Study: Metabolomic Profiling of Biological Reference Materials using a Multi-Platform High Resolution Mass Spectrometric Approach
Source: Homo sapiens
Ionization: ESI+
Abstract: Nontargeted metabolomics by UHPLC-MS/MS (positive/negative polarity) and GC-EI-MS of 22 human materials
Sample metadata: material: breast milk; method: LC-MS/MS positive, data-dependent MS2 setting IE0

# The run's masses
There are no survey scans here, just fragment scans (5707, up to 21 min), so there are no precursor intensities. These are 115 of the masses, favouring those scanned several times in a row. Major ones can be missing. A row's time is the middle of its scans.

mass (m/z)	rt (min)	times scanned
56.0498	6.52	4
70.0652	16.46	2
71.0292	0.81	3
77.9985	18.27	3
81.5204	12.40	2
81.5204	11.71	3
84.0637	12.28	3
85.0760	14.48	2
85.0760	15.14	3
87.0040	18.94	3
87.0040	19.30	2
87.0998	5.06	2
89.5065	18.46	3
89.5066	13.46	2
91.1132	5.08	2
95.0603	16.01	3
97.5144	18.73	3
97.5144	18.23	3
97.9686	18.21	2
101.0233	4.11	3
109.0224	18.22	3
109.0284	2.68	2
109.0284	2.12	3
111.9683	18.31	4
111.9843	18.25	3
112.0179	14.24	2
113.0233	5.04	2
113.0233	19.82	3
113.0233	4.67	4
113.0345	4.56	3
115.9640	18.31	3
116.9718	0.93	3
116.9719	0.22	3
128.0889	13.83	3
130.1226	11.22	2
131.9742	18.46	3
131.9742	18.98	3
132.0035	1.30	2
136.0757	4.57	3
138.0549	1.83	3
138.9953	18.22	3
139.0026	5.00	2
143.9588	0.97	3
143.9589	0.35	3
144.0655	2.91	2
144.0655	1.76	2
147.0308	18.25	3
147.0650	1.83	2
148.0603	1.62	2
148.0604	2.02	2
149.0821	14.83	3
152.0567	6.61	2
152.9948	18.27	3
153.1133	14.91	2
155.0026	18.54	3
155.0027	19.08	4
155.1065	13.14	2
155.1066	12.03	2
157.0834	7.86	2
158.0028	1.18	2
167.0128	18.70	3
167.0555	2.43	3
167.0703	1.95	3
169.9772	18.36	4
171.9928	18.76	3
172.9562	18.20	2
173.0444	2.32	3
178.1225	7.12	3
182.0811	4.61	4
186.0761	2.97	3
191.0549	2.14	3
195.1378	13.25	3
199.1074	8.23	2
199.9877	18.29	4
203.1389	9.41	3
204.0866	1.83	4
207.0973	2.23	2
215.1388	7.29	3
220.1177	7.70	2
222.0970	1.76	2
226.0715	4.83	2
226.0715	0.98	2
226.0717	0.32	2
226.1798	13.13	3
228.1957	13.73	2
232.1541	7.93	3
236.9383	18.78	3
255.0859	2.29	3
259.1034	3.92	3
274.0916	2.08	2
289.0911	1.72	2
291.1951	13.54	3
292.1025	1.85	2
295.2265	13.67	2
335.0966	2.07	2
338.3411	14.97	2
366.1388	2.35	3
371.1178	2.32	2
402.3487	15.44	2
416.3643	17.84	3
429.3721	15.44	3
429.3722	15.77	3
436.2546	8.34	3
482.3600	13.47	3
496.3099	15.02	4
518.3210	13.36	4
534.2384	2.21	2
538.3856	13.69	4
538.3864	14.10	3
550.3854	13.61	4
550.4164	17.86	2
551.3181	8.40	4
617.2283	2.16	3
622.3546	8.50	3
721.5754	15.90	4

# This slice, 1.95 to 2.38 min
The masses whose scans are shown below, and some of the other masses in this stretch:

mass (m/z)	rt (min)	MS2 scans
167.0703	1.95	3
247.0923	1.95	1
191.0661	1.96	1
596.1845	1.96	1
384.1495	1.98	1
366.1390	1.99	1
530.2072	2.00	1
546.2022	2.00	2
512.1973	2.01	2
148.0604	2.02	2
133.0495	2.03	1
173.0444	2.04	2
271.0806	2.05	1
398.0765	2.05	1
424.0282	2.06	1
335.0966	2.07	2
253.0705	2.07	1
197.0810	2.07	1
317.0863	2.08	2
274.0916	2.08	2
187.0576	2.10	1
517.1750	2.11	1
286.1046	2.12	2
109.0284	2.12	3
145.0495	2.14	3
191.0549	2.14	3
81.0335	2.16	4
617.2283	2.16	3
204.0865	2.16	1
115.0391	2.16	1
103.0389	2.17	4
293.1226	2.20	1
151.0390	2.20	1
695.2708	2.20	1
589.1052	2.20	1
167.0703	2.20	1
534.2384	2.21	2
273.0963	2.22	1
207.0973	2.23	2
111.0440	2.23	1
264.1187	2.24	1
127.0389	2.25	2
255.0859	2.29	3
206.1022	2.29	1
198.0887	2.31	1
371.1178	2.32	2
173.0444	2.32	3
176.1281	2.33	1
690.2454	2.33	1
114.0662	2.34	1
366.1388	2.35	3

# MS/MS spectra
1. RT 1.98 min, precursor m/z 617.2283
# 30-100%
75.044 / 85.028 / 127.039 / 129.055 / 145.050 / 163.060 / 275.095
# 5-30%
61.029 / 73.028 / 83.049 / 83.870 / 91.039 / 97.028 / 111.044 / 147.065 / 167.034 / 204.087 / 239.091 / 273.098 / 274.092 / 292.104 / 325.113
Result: Tentatively difucosyllactose, CC1OC(OC2C(OC3C(CO)OC(O)C(O)C3OC3OC(C)C(O)C(O)C3O)OC(CO)C(O)C2O)C(O)C(O)C1O or a related isomer (C24H42O19, [M+H-H2O]+).
Peak formulas, by exact mass:
- 61.029 C2H5O2+
- 73.028 C3H5O2+
- 75.044 C3H7O2+
- 83.049 C5H7O+
- 85.028 C4H5O2+
- 91.039 C3H7O3+
- 97.028 C5H5O2+
- 111.044 C6H7O2+
- 127.039 C6H7O3+
- 129.055 C6H9O3+
- 145.050 C6H9O4+
- 147.065 C6H11O4+
- 163.060 C6H11O5+
- 167.034 C8H7O4+
- 239.091 C12H15O5+
- 273.098 C12H17O7+
- 325.113 C12H21O10+

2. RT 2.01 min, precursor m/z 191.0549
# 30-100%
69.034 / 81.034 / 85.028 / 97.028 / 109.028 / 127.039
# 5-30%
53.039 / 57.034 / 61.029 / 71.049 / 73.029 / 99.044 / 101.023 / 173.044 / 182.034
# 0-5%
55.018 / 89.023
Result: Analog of Glucono-1,5-lactone (O=C1OC(CO)C(O)C(O)C1O); mass difference +12.0000, +C. That gives C7H10O6 ([M+H]+). The scaffold is a hypothesis.
Peak formulas, by exact mass:
- 53.039 C4H5+ (C3H6O6 lost)
- 55.018 C3H3O+ (C4H8O5 lost)
- 57.034 C3H5O+ (C4H6O5 lost)
- 61.029 C2H5O2+ (C5H6O4 lost)
- 69.034 C4H5O+ (C3H6O5 lost)
- 71.049 C4H7O+ (C3H4O5 lost)
- 73.029 C3H5O2+ (C4H6O4 lost)
- 81.034 C5H5O+ (C2H6O5 lost)
- 85.028 C4H5O2+ (C3H6O4 lost)
- 89.023 C3H5O3+ (C4H6O3 lost)
- 97.028 C5H5O2+ (C2H6O4 lost)
- 99.044 C5H7O2+ (C2H4O4 lost)
- 109.028 C6H5O2+
- 127.039 C6H7O3+ (CH2O2 + H2O lost)

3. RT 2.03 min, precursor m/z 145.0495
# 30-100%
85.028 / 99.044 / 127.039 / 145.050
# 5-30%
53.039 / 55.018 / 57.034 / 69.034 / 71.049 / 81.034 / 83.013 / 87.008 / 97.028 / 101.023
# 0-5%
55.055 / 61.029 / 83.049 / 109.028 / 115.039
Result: Level 3: related to the [M+H-H2O]+ ion of Monomethyl glutaric acid, COC(=O)CCCC(=O)O, with +O (+15.9949 Da). Ion formula C6H9O4+. Reads as an extra oxygen (hydroxylated or oxidized form). The formula is firmer than the structure.
Peak formulas, by exact mass:
- 53.039 C4H5+ (C2H4O4 lost)
- 55.018 C3H3O+ (C3H6O3 lost)
- 55.055 C4H7+ (C2H2O4 lost)
- 57.034 C3H5O+ (C3H4O3 lost)
- 61.029 C2H5O2+ (C4H4O2 lost)
- 69.034 C4H5O+ (C2H4O3 lost)
- 71.049 C4H7O+ (C2H2O3 lost)
- 81.034 C5H5O+ (CH2O2 + H2O lost)
- 83.049 C5H7O+ (CH2O3 lost)
- 85.028 C4H5O2+ (C2H4O2 lost)
- 97.028 C5H5O2+ (CH4O2 lost)
- 99.044 C5H7O2+ (CH2O2 lost)
- 101.023 C4H5O3+ (C2H4O lost)
- 115.039 C5H7O3+ (CH2O lost)
- 127.039 C6H7O3+ (H2O lost)
- 145.050 precursor

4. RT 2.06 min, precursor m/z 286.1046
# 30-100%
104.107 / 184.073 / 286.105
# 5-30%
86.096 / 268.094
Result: Composition C9H21NO7P+; not identified further. Likely class: Glycerophospholipids.
Chance of each structure:
- alpha-lysophosphatidylcholine, C[N+](C)(C)CCOP(=O)(O)OCC(CO)OC=O as [M+H]+ 0.23
- C[N+](C)(C)CCOP(=O)([O-])OCC(O)COC=O as [M+H]+ (in silico) 0.14
- something else 0.63
Peak formulas, by exact mass:
- 86.096 C5H12N+
- 104.107 C5H14NO+ (C4H7O6P lost)
- 184.073 C5H15NO4P+ (C4H6O3 lost)
- 268.094 C9H19NO6P+ (H2O lost)
- 286.105 precursor

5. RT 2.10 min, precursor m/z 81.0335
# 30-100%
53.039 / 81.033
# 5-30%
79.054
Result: Composition C5H5O+; not identified further.
Peak formulas, by exact mass:
- 53.039 C4H5+ (CO lost)
- 81.033 precursor

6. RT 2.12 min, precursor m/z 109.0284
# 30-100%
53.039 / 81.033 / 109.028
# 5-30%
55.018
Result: Composition C6H5O2+; not identified further.
Peak formulas, by exact mass:
- 53.039 C4H5+ (C2O2 lost)
- 55.018 C3H3O+ (C3H2O lost)
- 81.033 C5H5O+ (CO lost)
- 109.028 precursor

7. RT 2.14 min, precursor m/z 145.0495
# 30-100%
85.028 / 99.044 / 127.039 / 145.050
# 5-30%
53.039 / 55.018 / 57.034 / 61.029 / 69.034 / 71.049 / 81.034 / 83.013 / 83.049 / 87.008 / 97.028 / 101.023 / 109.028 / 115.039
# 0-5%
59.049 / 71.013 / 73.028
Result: Level 3: related to the [M+H-H2O]+ ion of Monomethyl glutaric acid, COC(=O)CCCC(=O)O, with +O (+15.9949 Da). Ion formula C6H9O4+. Probably an extra oxygen (hydroxylated or oxidized form); the site is not known. The link is tentative.
Peak formulas, by exact mass:
- 53.039 C4H5+ (C2H4O4 lost)
- 55.018 C3H3O+ (C3H6O3 lost)
- 57.034 C3H5O+ (C3H4O3 lost)
- 61.029 C2H5O2+ (C4H4O2 lost)
- 69.034 C4H5O+ (C2H4O3 lost)
- 71.013 C3H3O2+ (C3H6O2 lost)
- 71.049 C4H7O+ (C2H2O3 lost)
- 73.028 C3H5O2+ (C3H4O2 lost)
- 81.034 C5H5O+ (CH2O2 + H2O lost)
- 83.049 C5H7O+ (CH2O3 lost)
- 85.028 C4H5O2+ (C2H4O2 lost)
- 97.028 C5H5O2+ (CH4O2 lost)
- 99.044 C5H7O2+ (CH2O2 lost)
- 101.023 C4H5O3+ (C2H4O lost)
- 115.039 C5H7O3+ (CH2O lost)
- 127.039 C6H7O3+ (H2O lost)
- 145.050 precursor

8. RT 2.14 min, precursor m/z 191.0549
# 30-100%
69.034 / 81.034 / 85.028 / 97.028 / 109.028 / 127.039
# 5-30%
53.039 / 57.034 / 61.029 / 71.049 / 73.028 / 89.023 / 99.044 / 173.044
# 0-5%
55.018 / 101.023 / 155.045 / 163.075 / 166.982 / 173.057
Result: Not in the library, but it fragments like Glucono-1,5-lactone (O=C1OC(CO)C(O)C(O)C1O) offset by +12.0000 = +C. Formula C7H10O6, [M+H]+. The scaffold is a hypothesis.
Peak formulas, by exact mass:
- 53.039 C4H5+ (C3H6O6 lost)
- 55.018 C3H3O+ (C4H8O5 lost)
- 57.034 C3H5O+ (C4H6O5 lost)
- 61.029 C2H5O2+ (C5H6O4 lost)
- 69.034 C4H5O+ (C3H6O5 lost)
- 71.049 C4H7O+ (C3H4O5 lost)
- 73.028 C3H5O2+ (C4H6O4 lost)
- 81.034 C5H5O+ (C2H6O5 lost)
- 85.028 C4H5O2+ (C3H6O4 lost)
- 89.023 C3H5O3+ (C4H6O3 lost)
- 97.028 C5H5O2+ (C2H6O4 lost)
- 99.044 C5H7O2+ (C2H4O4 lost)
- 109.028 C6H5O2+
- 127.039 C6H7O3+ (CH2O2 + H2O lost)

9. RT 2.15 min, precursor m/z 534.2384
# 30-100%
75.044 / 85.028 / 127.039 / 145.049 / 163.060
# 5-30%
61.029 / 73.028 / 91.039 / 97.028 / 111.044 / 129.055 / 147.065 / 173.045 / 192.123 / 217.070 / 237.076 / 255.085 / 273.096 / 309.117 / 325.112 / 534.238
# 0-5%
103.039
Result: Ion C20H40NO15+, likely [M+NH4]+ of C20H36O15; structure open. Likely class: Organooxygen compounds.
Peak formulas, by exact mass:
- 61.029 C2H5O2+
- 73.028 C3H5O2+
- 75.044 C3H7O2+
- 85.028 C4H5O2+
- 91.039 C3H7O3+
- 97.028 C5H5O2+
- 103.039 C4H7O3+
- 111.044 C6H7O2+
- 127.039 C6H7O3+
- 129.055 C6H9O3+
- 145.049 C6H9O4+
- 147.065 C6H11O4+
- 163.060 C6H11O5+
- 173.045 C7H9O5+
- 192.123 C8H18NO4+
- 217.070 C9H13O6+
- 237.076 C12H13O5+
- 273.096 C12H17O7+
- 309.117 C12H21O9+
- 325.112 C12H21O10+
- 534.238 precursor

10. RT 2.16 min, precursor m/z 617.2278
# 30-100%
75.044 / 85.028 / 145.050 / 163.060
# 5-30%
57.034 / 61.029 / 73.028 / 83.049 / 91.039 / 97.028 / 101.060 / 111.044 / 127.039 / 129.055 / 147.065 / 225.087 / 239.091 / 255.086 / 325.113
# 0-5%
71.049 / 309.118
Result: Tentatively difucosyllactose, CC1OC(OC2C(OC3C(CO)OC(O)C(O)C3OC3OC(C)C(O)C(O)C3O)OC(CO)C(O)C2O)C(O)C(O)C1O or a related isomer (C24H42O19, [M+H-H2O]+).
Peak formulas, by exact mass:
- 57.034 C3H5O+
- 61.029 C2H5O2+
- 71.049 C4H7O+
- 73.028 C3H5O2+
- 75.044 C3H7O2+
- 83.049 C5H7O+
- 85.028 C4H5O2+
- 91.039 C3H7O3+
- 97.028 C5H5O2+
- 101.060 C5H9O2+
- 111.044 C6H7O2+
- 127.039 C6H7O3+
- 129.055 C6H9O3+
- 145.050 C6H9O4+
- 147.065 C6H11O4+
- 163.060 C6H11O5+
- 239.091 C12H15O5+
- 255.086 C12H15O6+
- 309.118 C12H21O9+
- 325.113 C12H21O10+

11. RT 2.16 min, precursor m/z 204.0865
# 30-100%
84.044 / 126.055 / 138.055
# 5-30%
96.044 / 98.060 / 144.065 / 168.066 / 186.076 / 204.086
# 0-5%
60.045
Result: Composition C8H14NO5+; not identified further. Likely class: Organooxygen compounds.
Peak formulas, by exact mass:
- 60.045 C2H6NO+ (C6H8O4 lost)
- 84.044 C4H6NO+ (C4H8O4 lost)
- 96.044 C5H6NO+ (C3H8O4 lost)
- 98.060 C5H8NO+ (C3H6O4 lost)
- 126.055 C6H8NO2+ (C2H6O3 lost)
- 138.055 C7H8NO2+
- 144.065 C6H10NO3+ (C2H4O2 lost)
- 168.066 C8H10NO3+ (2 H2O lost)
- 186.076 C8H12NO4+ (H2O lost)
- 204.086 precursor

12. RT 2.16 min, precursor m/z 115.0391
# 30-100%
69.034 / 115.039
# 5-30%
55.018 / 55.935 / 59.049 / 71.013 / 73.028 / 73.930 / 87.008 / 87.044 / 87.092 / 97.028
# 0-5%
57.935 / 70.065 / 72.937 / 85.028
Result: Ion C5H7O3+, likely [M+H]+ of C5H6O3; structure open.
Peak formulas, by exact mass:
- 55.018 C3H3O+ (C2H4O2 lost)
- 59.049 C3H7O+ (C2O2 lost)
- 69.034 C4H5O+ (CH2O2 lost)
- 71.013 C3H3O2+ (C2H4O lost)
- 73.028 C3H5O2+ (C2H2O lost)
- 85.028 C4H5O2+ (CH2O lost)
- 87.008 C3H3O3+ (C2H4 lost)
- 87.044 C4H7O2+ (CO lost)
- 97.028 C5H5O2+ (H2O lost)
- 115.039 precursor

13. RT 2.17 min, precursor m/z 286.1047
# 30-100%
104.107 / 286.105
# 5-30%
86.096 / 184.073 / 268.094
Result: Composition C9H21NO7P+; not identified further. Likely class: Glycerophospholipids.
Chance of each structure:
- alpha-lysophosphatidylcholine, C[N+](C)(C)CCOP(=O)(O)OCC(CO)OC=O as [M+H]+ 0.23
- C[N+](C)(C)CCOP(=O)([O-])OCC(O)COC=O as [M+H]+ (in silico) 0.14
- something else 0.63
Peak formulas, by exact mass:
- 86.096 C5H12N+
- 104.107 C5H14NO+ (C4H7O6P lost)
- 184.073 C5H15NO4P+ (C4H6O3 lost)
- 268.094 C9H19NO6P+ (H2O lost)
- 286.105 precursor

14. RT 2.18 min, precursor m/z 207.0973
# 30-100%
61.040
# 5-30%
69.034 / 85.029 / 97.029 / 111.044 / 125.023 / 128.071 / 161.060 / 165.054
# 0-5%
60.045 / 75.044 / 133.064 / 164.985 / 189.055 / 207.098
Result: Ion C7H15N2O5+, likely [M+H]+ of C7H14N2O5; structure open. Likely class: Organooxygen compounds.
Chance of each structure for C7H14N2O5 [M+H]+:
- [(3R,4R,5R,6S)-3,4,5-trihydroxy-6-methyloxan-2-yl]urea, CC1OC(NC(N)=O)C(O)C(O)C1O 0.37
- NC(=O)NC1COC(CO)C(O)C1O 0.04
- NC(=O)NC1CC(O)C(O)C(CO)O1 (in silico) 0.03
- something else 0.56
Peak formulas, by exact mass:
- 60.045 C2H6NO+ (C5H9NO4 lost)
- 69.034 C4H5O+ (C3H10N2O4 lost)
- 75.044 C3H7O2+ (C4H8N2O3 lost)
- 85.029 C4H5O2+ (C3H10N2O3 lost)
- 97.029 C5H5O2+
- 111.044 C6H7O2+
- 125.023 C6H5O3+
- 128.071 C6H10NO2+ (CH5NO3 lost)
- 207.098 precursor

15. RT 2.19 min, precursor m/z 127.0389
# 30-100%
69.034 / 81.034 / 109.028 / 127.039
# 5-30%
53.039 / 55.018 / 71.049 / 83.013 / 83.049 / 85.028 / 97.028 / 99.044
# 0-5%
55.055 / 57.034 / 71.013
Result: Composition C6H7O3+; not identified further.
Peak formulas, by exact mass:
- 53.039 C4H5+ (C2H2O3 lost)
- 55.018 C3H3O+ (C3H4O2 lost)
- 55.055 C4H7+ (C2O3 lost)
- 57.034 C3H5O+ (C3H2O2 lost)
- 69.034 C4H5O+ (C2H2O2 lost)
- 71.013 C3H3O2+ (C3H4O lost)
- 71.049 C4H7O+ (C2O2 lost)
- 81.034 C5H5O+ (CH2O2 lost)
- 83.013 C4H3O2+ (C2H4O lost)
- 83.049 C5H7O+ (CO2 lost)
- 85.028 C4H5O2+ (C2H2O lost)
- 97.028 C5H5O2+ (CH2O lost)
- 99.044 C5H7O2+ (CO lost)
- 109.028 C6H5O2+ (H2O lost)
- 127.039 precursor

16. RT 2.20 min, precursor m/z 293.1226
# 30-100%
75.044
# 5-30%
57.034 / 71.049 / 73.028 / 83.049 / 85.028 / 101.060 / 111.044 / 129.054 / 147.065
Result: Composition C12H21O8+; not identified further.
Chance of each structure for C12H22O9 [M+H-H2O]+:
- alpha-Rha-(1->2)-Rha, CC1OC(OC2C(O)OC(C)C(O)C2O)C(O)C(O)C1O 0.06
- alpha-Rhap-(1->3)-Rhap, CC1OC(OC2C(O)C(C)OC(O)C2O)C(O)C(O)C1O 0.05
- something else 0.89
Peak formulas, by exact mass:
- 57.034 C3H5O+
- 71.049 C4H7O+
- 73.028 C3H5O2+
- 75.044 C3H7O2+
- 83.049 C5H7O+
- 85.028 C4H5O2+
- 101.060 C5H9O2+ (C7H12O6 lost)
- 111.044 C6H7O2+ (C6H14O6 lost)
- 129.054 C6H9O3+ (C6H12O5 lost)
- 147.065 C6H11O4+ (C6H10O4 lost)

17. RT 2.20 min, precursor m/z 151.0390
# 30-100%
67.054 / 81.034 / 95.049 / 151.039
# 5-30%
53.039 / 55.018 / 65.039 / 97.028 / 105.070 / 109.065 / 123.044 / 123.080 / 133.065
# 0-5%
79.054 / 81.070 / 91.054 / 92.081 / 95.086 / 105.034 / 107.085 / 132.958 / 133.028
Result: Composition C8H7O3+; not identified further.
Peak formulas, by exact mass:
- 53.039 C4H5+ (C4H2O3 lost)
- 55.018 C3H3O+ (C5H4O2 lost)
- 65.039 C5H5+ (C3H2O3 lost)
- 67.054 C5H7+ (C3O3 lost)
- 79.054 C6H7+ (C2O3 lost)
- 81.034 C5H5O+ (C3H2O2 lost)
- 95.049 C6H7O+ (C2O2 lost)
- 97.028 C5H5O2+ (C3H2O lost)
- 105.034 C7H5O+ (CH2O2 lost)
- 123.044 C7H7O2+ (CO lost)
- 133.028 C8H5O2+ (H2O lost)
- 151.039 precursor

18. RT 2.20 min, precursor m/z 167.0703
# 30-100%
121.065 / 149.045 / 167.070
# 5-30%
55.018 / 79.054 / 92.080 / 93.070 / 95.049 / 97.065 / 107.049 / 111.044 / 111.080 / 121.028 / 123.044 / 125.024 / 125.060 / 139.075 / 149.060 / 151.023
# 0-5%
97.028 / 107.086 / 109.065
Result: Ion C9H11O3+, likely [M+H]+ of C9H10O3; structure open.
Peak formulas, by exact mass:
- 55.018 C3H3O+ (C6H8O2 lost)
- 79.054 C6H7+ (C3H4O3 lost)
- 93.070 C7H9+ (C2H2O3 lost)
- 95.049 C6H7O+ (C3H4O2 lost)
- 97.028 C5H5O2+ (C4H6O lost)
- 97.065 C6H9O+ (C3H2O2 lost)
- 107.049 C7H7O+ (C2H4O2 lost)
- 109.065 C7H9O+ (C2H2O2 lost)
- 111.044 C6H7O2+ (C3H4O lost)
- 111.080 C7H11O+ (C2O2 lost)
- 121.028 C7H5O2+ (C2H6O lost)
- 121.065 C8H9O+ (CH2O2 lost)
- 123.044 C7H7O2+ (C2H4O lost)
- 125.024 C6H5O3+ (C3H6 lost)
- 125.060 C7H9O2+ (C2H2O lost)
- 139.075 C8H11O2+ (CO lost)
- 149.060 C9H9O2+ (H2O lost)
- 167.070 precursor

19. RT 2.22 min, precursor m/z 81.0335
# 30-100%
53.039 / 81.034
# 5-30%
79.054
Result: Composition C5H5O+; not identified further.
Peak formulas, by exact mass:
- 53.039 C4H5+ (CO lost)
- 81.034 precursor

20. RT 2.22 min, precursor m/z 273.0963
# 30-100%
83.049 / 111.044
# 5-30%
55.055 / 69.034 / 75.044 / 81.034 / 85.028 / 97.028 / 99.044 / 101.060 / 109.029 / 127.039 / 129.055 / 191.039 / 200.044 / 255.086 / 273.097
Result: Composition C12H17O7+; not identified further.
Peak formulas, by exact mass:
- 55.055 C4H7+
- 69.034 C4H5O+
- 75.044 C3H7O2+ (C9H10O5 lost)
- 81.034 C5H5O+ (C7H12O6 lost)
- 83.049 C5H7O+ (C7H10O6 lost)
- 85.028 C4H5O2+ (C8H12O5 lost)
- 97.028 C5H5O2+ (C7H12O5 lost)
- 99.044 C5H7O2+ (C7H10O5 lost)
- 101.060 C5H9O2+ (C7H8O5 lost)
- 109.029 C6H5O2+ (C6H12O5 lost)
- 111.044 C6H7O2+ (C6H10O5 lost)
- 127.039 C6H7O3+ (C6H10O4 lost)
- 129.055 C6H9O3+ (C6H8O4 lost)
- 255.086 C12H15O6+ (H2O lost)
- 273.097 precursor

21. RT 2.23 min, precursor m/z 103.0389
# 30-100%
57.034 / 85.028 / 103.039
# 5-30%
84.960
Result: Ion formula probably C4H7O3+.
Peak formulas, by exact mass:
- 57.034 C3H5O+ (CH2O2 lost)
- 85.028 C4H5O2+ (H2O lost)
- 103.039 precursor

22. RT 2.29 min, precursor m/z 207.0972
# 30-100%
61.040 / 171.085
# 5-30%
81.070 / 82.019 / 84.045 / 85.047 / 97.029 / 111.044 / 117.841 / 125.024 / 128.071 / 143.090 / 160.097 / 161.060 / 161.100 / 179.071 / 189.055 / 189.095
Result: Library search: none. No formula scored well. Mass differences fit C6H10O4 to 61.040. Low-mass fragments fit 160.097 C7H14NO3+, 128.071 C6H10NO2+, 84.045 C4H6NO+, 81.070 C6H9+.

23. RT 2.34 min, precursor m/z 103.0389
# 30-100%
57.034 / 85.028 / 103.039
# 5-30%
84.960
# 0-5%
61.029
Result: Ion C4H7O3+, likely [M+H]+ of C4H6O3; structure open.
Chance of each structure for C4H6O3 [M+H]+:
- Acetoacetic acid, CC(=O)CC(=O)O 0.09
- O=C1CC(O)CO1 0.06
- 3,4-dihydroxybut-3-en-2-one, CC(=O)C(O)=CO 0.05
- something else 0.80
Peak formulas, by exact mass:
- 57.034 C3H5O+ (CH2O2 lost)
- 61.029 C2H5O2+ (C2H2O lost)
- 85.028 C4H5O2+ (H2O lost)
- 103.039 precursor

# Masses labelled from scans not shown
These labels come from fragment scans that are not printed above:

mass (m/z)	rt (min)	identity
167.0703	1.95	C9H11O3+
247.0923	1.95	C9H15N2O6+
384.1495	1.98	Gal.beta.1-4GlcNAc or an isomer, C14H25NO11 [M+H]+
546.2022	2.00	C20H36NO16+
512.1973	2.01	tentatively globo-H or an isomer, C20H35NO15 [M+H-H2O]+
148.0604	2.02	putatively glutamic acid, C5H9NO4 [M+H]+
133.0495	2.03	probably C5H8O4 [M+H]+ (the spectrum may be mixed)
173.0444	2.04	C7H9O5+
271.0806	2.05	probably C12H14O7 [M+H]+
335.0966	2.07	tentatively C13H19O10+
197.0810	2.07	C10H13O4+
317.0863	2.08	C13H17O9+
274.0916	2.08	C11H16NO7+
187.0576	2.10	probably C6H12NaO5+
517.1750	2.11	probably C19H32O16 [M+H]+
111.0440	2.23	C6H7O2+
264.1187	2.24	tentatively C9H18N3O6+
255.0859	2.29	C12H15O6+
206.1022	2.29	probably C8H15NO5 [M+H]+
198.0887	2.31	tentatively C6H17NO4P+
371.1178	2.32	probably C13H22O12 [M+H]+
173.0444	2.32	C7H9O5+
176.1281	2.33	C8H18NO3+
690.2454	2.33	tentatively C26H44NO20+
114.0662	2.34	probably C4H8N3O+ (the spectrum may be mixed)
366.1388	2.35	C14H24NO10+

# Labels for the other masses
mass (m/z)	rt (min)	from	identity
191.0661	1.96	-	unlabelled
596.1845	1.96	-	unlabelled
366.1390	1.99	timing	probably [M+H-H2O]+ of the molecule that gives 384.1495 (Gal.beta.1-4GlcNAc or an isomer)
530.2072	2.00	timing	probably [M+H]+ of the molecule that gives 512.1973 (tentatively globo-H or an isomer)
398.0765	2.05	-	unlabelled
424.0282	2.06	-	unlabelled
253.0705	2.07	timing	probably [M+H-H2O]+ of the molecule that gives 271.0806 (C12H14O7)
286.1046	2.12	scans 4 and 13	C9H21NO7P+
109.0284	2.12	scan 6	C6H5O2+
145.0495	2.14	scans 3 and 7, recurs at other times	C6H9O4+ (perhaps background, or a peak's tail)
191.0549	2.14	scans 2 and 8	probably C7H10O6 [M+H]+
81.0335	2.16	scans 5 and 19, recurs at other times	C5H5O+ (perhaps background, or a peak's tail)
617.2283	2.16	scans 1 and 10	tentatively difucosyllactose or an isomer, C24H42O19 [M+H-H2O]+
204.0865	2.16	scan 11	C8H14NO5+
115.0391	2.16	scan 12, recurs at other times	probably C5H6O3 [M+H]+ (perhaps background, or a peak's tail)
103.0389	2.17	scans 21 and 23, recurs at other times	probably C4H6O3 [M+H]+ (perhaps background, or a peak's tail)
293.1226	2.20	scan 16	C12H21O8+
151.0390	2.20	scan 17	C8H7O3+
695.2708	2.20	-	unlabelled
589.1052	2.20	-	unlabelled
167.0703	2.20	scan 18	probably C9H10O3 [M+H]+
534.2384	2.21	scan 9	probably C20H36O15 [M+NH4]+
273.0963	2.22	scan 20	C12H17O7+
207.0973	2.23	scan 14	probably C7H14N2O5 [M+H]+
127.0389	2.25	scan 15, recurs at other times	C6H7O3+ (perhaps background, or a peak's tail)

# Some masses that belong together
- At 1.98 min, 2 masses probably come from one molecule, Gal.beta.1-4GlcNAc or an isomer (C14H25NO11): 384.1495 [M+H]+ and 366.1390 [M+H-H2O]+.
- At 2.01 min, 2 masses probably come from one molecule, tentatively globo-H or an isomer (C20H35NO15): 512.1973 [M+H-H2O]+ and 530.2072 [M+H]+.
- At 2.05 min, 2 masses probably come from one molecule, C12H14O7: 271.0806 [M+H]+ and 253.0705 [M+H-H2O]+.